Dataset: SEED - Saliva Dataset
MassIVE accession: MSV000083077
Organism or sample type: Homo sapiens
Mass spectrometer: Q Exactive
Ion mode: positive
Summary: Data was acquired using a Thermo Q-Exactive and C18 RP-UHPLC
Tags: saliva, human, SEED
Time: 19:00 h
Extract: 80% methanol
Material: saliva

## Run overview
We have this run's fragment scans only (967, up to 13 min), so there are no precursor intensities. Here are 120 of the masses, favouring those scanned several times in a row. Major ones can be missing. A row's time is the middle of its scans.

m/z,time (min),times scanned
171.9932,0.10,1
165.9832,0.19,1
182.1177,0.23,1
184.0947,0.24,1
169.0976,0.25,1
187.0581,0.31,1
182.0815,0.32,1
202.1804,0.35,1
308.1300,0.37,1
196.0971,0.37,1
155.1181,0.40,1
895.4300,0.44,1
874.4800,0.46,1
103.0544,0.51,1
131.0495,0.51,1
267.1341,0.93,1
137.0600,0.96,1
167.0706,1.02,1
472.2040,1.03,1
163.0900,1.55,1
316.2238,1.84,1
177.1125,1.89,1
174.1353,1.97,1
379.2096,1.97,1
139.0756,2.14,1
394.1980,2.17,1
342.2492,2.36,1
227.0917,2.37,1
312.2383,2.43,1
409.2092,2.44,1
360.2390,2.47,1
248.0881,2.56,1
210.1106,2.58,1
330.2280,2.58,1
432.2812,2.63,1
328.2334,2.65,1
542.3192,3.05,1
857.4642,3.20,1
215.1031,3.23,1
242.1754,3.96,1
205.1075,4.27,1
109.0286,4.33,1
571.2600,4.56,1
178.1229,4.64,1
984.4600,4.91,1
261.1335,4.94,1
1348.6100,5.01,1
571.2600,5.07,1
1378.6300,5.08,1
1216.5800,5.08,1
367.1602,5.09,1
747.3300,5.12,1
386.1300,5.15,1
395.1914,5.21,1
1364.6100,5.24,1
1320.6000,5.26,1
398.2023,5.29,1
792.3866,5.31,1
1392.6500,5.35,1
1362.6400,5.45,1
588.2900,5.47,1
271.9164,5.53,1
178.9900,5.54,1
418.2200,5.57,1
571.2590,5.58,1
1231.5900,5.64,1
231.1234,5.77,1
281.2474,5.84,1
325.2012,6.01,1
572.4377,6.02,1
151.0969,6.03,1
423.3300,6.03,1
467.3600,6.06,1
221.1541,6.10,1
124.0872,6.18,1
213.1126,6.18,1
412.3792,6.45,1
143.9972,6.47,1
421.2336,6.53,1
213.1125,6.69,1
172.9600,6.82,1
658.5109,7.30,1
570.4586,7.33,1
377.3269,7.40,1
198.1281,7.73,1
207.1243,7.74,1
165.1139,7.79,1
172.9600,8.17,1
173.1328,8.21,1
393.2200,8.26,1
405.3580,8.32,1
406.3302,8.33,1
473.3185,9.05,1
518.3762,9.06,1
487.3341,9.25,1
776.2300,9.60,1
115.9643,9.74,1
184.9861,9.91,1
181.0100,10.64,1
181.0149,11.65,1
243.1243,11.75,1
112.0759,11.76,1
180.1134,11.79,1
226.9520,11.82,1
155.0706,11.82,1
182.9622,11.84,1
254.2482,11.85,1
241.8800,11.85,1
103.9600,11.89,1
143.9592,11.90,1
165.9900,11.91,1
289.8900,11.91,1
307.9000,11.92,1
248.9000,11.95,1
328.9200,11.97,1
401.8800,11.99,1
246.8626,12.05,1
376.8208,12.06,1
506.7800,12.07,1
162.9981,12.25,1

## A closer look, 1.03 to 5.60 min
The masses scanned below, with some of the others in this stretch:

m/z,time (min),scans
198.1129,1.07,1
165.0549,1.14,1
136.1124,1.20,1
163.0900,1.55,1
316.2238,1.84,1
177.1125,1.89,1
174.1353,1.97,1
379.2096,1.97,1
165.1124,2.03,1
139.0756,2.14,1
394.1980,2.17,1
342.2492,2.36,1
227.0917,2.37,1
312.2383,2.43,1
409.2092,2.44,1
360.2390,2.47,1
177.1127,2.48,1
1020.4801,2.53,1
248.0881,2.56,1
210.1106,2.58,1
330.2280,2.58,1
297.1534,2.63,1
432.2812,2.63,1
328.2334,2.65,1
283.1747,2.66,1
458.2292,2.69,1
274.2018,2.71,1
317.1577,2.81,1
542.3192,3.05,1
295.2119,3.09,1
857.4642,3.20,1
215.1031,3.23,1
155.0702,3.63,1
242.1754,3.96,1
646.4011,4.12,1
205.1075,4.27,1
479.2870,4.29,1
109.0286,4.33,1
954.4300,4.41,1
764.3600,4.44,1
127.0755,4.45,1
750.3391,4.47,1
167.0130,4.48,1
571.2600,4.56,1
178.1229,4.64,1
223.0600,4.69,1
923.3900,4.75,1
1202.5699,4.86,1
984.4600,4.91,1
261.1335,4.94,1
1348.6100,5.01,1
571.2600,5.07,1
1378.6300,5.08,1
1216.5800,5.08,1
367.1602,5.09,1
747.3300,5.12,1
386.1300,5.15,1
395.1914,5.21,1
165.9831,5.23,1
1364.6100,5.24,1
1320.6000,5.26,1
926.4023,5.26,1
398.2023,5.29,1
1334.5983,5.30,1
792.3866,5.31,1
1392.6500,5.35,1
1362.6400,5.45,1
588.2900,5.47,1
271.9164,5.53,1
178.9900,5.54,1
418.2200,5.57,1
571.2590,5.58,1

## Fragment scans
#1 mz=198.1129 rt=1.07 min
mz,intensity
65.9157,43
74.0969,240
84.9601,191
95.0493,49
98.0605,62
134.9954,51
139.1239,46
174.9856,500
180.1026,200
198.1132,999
Composition C10H16NO3+; not identified further. This scan alone may not settle the call.

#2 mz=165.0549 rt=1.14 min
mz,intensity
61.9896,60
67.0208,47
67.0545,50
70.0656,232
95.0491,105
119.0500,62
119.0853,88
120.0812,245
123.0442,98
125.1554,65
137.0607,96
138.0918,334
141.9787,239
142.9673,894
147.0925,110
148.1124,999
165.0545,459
Low-mass fragments fit 123.0442 C7H7O2+, 95.0491 C6H7O+. No confident formula. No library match.

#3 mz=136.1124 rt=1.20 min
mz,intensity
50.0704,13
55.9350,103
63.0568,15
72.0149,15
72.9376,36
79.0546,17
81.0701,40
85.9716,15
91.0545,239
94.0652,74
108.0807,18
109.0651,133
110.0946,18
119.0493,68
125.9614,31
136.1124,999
Composition C9H14N+; not identified further.

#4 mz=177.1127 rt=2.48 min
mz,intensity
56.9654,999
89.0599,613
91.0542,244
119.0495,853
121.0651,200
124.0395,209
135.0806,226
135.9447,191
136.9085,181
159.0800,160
Best ion formula, uncertain: C8H17O4+.

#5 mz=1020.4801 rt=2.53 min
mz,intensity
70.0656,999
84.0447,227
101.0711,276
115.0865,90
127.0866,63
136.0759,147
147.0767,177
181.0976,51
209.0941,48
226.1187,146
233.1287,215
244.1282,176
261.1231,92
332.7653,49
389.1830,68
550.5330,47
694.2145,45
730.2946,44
Best ion formula, uncertain: C48H66N11O14+. Estimated probability 0.56.
Peaks:
694.2145 C35H36NO14+
261.1231 C14H17N2O3+
244.1282 C8H16N6O3+•
233.1287 C13H17N2O2+
226.1187 C10H16N3O3+
181.0976 C9H13N2O2+
147.0767 C5H11N2O3+
136.0759 C8H10NO+
127.0866 C6H11N2O+
115.0865 C5H11N2O+
101.0711 C4H9N2O+
84.0447 C4H6NO+
70.0656 C4H8N+

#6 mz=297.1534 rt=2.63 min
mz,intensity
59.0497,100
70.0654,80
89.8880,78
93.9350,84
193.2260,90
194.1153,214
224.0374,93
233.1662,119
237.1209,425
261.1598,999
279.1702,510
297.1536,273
Low-mass fragments fit 70.0654 C4H8N+, 59.0497 C3H7O+. No confident formula. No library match.

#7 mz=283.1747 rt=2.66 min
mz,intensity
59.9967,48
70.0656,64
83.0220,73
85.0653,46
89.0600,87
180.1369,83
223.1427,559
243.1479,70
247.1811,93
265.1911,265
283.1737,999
Low-mass fragments fit 89.0600 C4H9O2+, 85.0653 C5H9O+, 70.0656 C4H8N+. Commonly read as 89.0600 (polyethylene glycol unit), though other structures fit. No confident formula. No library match.

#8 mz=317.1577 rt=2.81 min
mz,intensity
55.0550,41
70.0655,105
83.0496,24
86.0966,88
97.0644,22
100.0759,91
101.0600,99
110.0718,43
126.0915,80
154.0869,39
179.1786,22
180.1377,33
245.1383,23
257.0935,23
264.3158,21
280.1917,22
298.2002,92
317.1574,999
Low-mass fragments fit 154.0869 C8H12NO2+, 126.0915 C7H12NO+, 110.0718 C5H8N3+, 101.0600 C5H9O2+, 100.0759 C5H10NO+, 86.0966 C5H12N+, 83.0496 C5H7O+, 70.0655 C4H8N+. Commonly read as 110.0718 (histidine immonium), 86.0966 (leucine or isoleucine immonium), 70.0655 (proline immonium), though other structures fit. No confident formula. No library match.

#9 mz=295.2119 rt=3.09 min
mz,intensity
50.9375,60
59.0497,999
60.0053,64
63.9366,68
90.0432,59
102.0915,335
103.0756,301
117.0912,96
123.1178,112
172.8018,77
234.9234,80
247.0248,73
Best ion formula, uncertain: C14H31O6+. This scan alone may not settle the call. Estimated probability 0.88.
Peaks:
123.1178 C9H15+
117.0912 C6H13O2+
103.0756 C5H11O2+
59.0497 C3H7O+

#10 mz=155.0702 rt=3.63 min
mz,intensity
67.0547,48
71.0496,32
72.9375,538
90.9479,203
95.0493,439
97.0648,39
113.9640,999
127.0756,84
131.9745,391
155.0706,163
Composition C8H11O3+; not identified further. Some main peaks are unassigned, so the spectrum may be mixed.

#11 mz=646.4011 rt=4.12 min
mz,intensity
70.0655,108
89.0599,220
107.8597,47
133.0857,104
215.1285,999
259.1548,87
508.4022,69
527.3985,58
Best ion formula, uncertain: C29H60NO14+. Estimated probability 0.58.
Structure candidates for C29H56O14 [M+NH4]+, most likely first:
C#CCOCCOCCOCCOCCOCCOCCOCCOCCOCCOCCOCCOCCOCCO: 0.13
O=C(O)CCCCCCCC(=O)OCCOCCOCCOCCOCCOCCOCCOCCOCCOCCO (in silico): 0.09
CC=C(C)C(=O)OCCOCCOCCOCCOCCOCCOCCOCCOCCOCCOCCOCCO: 0.06
none of these: 0.72
Peaks:
259.1548 C13H23O5+
215.1285 C11H19O4+
133.0857 C6H13O3+
89.0599 C4H9O2+

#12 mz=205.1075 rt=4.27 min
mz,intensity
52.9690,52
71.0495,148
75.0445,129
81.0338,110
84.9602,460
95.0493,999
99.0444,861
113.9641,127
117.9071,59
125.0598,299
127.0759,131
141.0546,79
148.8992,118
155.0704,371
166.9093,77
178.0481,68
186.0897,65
C9H17O5+; most likely C9H16O5 as [M+H]+. No structure assigned. Estimated probability 0.74.
Peaks:
155.0704 C8H11O3+
141.0546 C7H9O3+
127.0759 C7H11O2+
125.0598 C7H9O2+
99.0444 C5H7O2+
95.0493 C6H7O+
81.0338 C5H5O+
75.0445 C3H7O2+
71.0495 C4H7O+

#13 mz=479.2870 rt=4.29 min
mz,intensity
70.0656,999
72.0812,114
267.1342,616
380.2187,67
Best ion formula, uncertain: C24H39N4O6+. Estimated probability 0.57.
Peaks:
380.2187 C19H30N3O5+
267.1342 C13H19N2O4+
72.0812 C4H10N+
70.0656 C4H8N+

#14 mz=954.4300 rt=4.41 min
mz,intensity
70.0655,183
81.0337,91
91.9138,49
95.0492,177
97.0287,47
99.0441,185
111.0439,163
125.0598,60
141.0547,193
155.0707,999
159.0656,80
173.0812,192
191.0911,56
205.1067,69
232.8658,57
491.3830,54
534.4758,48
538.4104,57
Low-mass fragments fit 173.0812 C8H13O4+, 159.0656 C7H11O4+, 155.0707 C8H11O3+, 141.0547 C7H9O3+, 125.0598 C7H9O2+, 111.0439 C6H7O2+, 99.0441 C5H7O2+, 95.0492 C6H7O+, 81.0337 C5H5O+, 70.0655 C4H8N+. Commonly read as 70.0655 (proline immonium), though other structures fit. No confident formula. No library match.

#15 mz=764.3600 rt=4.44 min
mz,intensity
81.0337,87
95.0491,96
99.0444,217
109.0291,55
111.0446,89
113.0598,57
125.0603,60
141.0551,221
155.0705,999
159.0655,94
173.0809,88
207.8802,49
Low-mass fragments fit 159.0655 C7H11O4+, 155.0705 C8H11O3+, 141.0551 C7H9O3+, 125.0603 C7H9O2+, 113.0598 C6H9O2+, 111.0446 C6H7O2+, 109.0291 C6H5O2+, 99.0444 C5H7O2+, 95.0491 C6H7O+, 81.0337 C5H5O+. No confident formula. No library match.

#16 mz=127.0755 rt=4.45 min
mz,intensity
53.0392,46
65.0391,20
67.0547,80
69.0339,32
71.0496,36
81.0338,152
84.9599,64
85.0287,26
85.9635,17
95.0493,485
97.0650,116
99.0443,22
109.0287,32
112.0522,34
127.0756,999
C7H11O2+; most likely C7H10O2 as [M+H]+. No structure assigned. Estimated probability 0.75.
Peaks:
127.0756 C7H11O2+ (precursor)
99.0443 C5H7O2+
97.0650 C6H9O+
95.0493 C6H7O+
85.0287 C4H5O2+
81.0338 C5H5O+
71.0496 C4H7O+
69.0339 C4H5O+
67.0547 C5H7+
65.0391 C5H5+
53.0392 C4H5+

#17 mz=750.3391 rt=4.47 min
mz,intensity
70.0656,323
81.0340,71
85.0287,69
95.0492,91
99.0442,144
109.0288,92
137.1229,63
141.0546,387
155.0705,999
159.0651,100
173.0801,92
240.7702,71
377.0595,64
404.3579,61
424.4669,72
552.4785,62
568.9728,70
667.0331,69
Low-mass fragments fit 155.0705 C8H11O3+, 141.0546 C7H9O3+, 109.0288 C6H5O2+, 99.0442 C5H7O2+, 95.0492 C6H7O+, 85.0287 C4H5O2+, 81.0340 C5H5O+, 70.0656 C4H8N+. Commonly read as 70.0656 (proline immonium), though other structures fit. No confident formula. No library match.

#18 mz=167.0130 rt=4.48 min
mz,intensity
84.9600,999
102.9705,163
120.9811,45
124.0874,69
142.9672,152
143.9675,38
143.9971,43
Reads as calcium adduct ion (CaC5H7N2O2+). Estimated probability 0.86.

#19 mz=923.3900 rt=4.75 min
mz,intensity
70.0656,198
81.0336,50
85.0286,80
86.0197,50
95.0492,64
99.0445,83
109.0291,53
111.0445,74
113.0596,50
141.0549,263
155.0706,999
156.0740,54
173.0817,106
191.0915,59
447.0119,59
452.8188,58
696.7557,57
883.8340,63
Low-mass fragments fit 155.0706 C8H11O3+, 141.0549 C7H9O3+, 113.0596 C6H9O2+, 111.0445 C6H7O2+, 109.0291 C6H5O2+, 99.0445 C5H7O2+, 95.0492 C6H7O+, 85.0286 C4H5O2+, 81.0336 C5H5O+, 70.0656 C4H8N+. Commonly read as 70.0656 (proline immonium), though other structures fit. No confident formula. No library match.

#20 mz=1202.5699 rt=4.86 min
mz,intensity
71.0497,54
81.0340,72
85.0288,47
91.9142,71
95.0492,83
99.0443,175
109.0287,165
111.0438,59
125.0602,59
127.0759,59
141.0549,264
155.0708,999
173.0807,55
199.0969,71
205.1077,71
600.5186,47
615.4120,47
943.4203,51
Low-mass fragments fit 155.0708 C8H11O3+, 141.0549 C7H9O3+, 127.0759 C7H11O2+, 125.0602 C7H9O2+, 111.0438 C6H7O2+, 109.0287 C6H5O2+, 99.0443 C5H7O2+, 95.0492 C6H7O+, 81.0340 C5H5O+, 71.0497 C4H7O+. No confident formula. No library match.

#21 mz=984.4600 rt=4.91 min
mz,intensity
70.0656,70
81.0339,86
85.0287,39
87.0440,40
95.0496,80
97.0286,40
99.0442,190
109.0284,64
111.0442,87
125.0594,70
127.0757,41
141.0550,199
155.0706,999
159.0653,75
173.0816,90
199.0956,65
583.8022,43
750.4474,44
Low-mass fragments fit 173.0816 C8H13O4+, 159.0653 C7H11O4+, 155.0706 C8H11O3+, 141.0550 C7H9O3+, 111.0442 C6H7O2+, 109.0284 C6H5O2+, 99.0442 C5H7O2+, 95.0496 C6H7O+, 81.0339 C5H5O+, 70.0656 C4H8N+. No confident formula. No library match.

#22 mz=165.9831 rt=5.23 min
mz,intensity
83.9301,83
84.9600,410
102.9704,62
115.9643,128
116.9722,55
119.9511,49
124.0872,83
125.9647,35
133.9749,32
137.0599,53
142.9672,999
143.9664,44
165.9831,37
Reads as inorganic or metal-containing ion. Estimated probability 0.80.

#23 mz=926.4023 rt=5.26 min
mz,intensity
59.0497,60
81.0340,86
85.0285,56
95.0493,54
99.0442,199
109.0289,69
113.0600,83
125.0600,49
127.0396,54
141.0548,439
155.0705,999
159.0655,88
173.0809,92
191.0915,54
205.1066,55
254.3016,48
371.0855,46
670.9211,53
Low-mass fragments fit 159.0655 C7H11O4+, 155.0705 C8H11O3+, 141.0548 C7H9O3+, 127.0396 C6H7O3+, 113.0600 C6H9O2+, 109.0289 C6H5O2+, 99.0442 C5H7O2+, 95.0493 C6H7O+, 85.0285 C4H5O2+, 81.0340 C5H5O+, 59.0497 C3H7O+. No confident formula. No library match.

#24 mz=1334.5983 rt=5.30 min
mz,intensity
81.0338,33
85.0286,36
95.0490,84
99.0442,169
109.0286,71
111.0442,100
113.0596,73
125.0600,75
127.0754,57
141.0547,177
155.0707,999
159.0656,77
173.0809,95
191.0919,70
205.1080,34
Low-mass fragments fit 159.0656 C7H11O4+, 155.0707 C8H11O3+, 141.0547 C7H9O3+, 127.0754 C7H11O2+, 125.0600 C7H9O2+, 113.0596 C6H9O2+, 111.0442 C6H7O2+, 109.0286 C6H5O2+, 99.0442 C5H7O2+, 95.0490 C6H7O+. No confident formula. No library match.

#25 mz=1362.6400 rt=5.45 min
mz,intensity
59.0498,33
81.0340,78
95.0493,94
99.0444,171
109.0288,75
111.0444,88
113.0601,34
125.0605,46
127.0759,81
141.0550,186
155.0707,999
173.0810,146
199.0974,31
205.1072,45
Low-mass fragments fit 173.0810 C8H13O4+, 155.0707 C8H11O3+, 141.0550 C7H9O3+, 127.0759 C7H11O2+, 111.0444 C6H7O2+, 109.0288 C6H5O2+, 99.0444 C5H7O2+, 95.0493 C6H7O+, 81.0340 C5H5O+. No confident formula. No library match.

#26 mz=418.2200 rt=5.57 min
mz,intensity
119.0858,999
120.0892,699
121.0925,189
Low-mass fragments fit 119.0858 C9H11+. Formula candidates: C19H36N3O3S2+ 0.16. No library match.

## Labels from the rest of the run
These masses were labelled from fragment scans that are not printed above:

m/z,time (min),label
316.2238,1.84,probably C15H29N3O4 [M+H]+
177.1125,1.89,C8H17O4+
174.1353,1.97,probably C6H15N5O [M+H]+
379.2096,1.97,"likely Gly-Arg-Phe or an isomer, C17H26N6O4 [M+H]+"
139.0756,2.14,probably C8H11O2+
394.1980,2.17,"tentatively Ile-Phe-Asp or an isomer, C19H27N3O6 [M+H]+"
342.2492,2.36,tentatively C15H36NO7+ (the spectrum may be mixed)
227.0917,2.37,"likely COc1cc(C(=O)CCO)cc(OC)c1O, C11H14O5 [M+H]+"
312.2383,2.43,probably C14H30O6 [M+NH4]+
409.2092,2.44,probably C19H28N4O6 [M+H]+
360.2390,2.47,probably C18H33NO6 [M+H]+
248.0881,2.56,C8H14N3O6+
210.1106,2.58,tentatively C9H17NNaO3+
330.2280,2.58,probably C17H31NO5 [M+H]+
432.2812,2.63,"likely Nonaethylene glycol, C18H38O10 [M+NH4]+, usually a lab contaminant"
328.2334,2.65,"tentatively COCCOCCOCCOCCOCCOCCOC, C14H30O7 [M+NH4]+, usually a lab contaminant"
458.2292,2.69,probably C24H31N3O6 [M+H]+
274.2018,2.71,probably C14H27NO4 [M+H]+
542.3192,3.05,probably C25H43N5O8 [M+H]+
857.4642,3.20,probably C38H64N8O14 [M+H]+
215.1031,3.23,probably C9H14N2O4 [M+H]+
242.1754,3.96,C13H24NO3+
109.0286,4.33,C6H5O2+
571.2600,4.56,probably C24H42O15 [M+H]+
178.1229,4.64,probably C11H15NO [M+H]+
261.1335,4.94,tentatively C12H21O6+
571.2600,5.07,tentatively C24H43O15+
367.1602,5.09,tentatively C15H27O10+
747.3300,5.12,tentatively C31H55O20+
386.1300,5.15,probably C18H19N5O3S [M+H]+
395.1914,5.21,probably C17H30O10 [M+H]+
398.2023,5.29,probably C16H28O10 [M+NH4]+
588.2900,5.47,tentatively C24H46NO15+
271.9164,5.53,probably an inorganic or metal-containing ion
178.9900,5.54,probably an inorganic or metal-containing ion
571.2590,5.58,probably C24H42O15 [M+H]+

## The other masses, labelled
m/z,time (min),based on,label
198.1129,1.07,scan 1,probably C10H16NO3+
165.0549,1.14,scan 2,no label
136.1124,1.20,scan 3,probably C9H14N+
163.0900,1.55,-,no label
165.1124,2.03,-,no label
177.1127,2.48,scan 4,tentatively C8H17O4+
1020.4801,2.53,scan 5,tentatively C48H66N11O14+
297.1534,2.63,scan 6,no label
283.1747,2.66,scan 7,no label
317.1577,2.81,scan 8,no label
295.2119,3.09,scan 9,tentatively C14H31O6+
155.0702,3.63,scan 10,probably C8H11O3+ (the spectrum may be mixed)
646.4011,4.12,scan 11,tentatively C29H60NO14+
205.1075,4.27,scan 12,probably C9H16O5 [M+H]+
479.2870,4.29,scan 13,tentatively C24H39N4O6+
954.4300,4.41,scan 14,no label
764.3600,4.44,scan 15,no label
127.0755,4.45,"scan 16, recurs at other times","probably C7H10O2 [M+H]+ (perhaps background, or a peak's tail)"
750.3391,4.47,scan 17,no label
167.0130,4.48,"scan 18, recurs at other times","probably a calcium adduct ion (perhaps background, or a peak's tail)"
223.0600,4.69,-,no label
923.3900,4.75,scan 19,no label
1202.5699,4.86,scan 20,no label
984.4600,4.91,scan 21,no label
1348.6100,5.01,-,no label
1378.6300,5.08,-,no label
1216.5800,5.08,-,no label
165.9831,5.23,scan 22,probably an inorganic or metal-containing ion
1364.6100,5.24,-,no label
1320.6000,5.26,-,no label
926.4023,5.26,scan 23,no label
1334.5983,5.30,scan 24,no label
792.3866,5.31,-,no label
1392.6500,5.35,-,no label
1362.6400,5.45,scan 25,no label
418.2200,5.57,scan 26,no label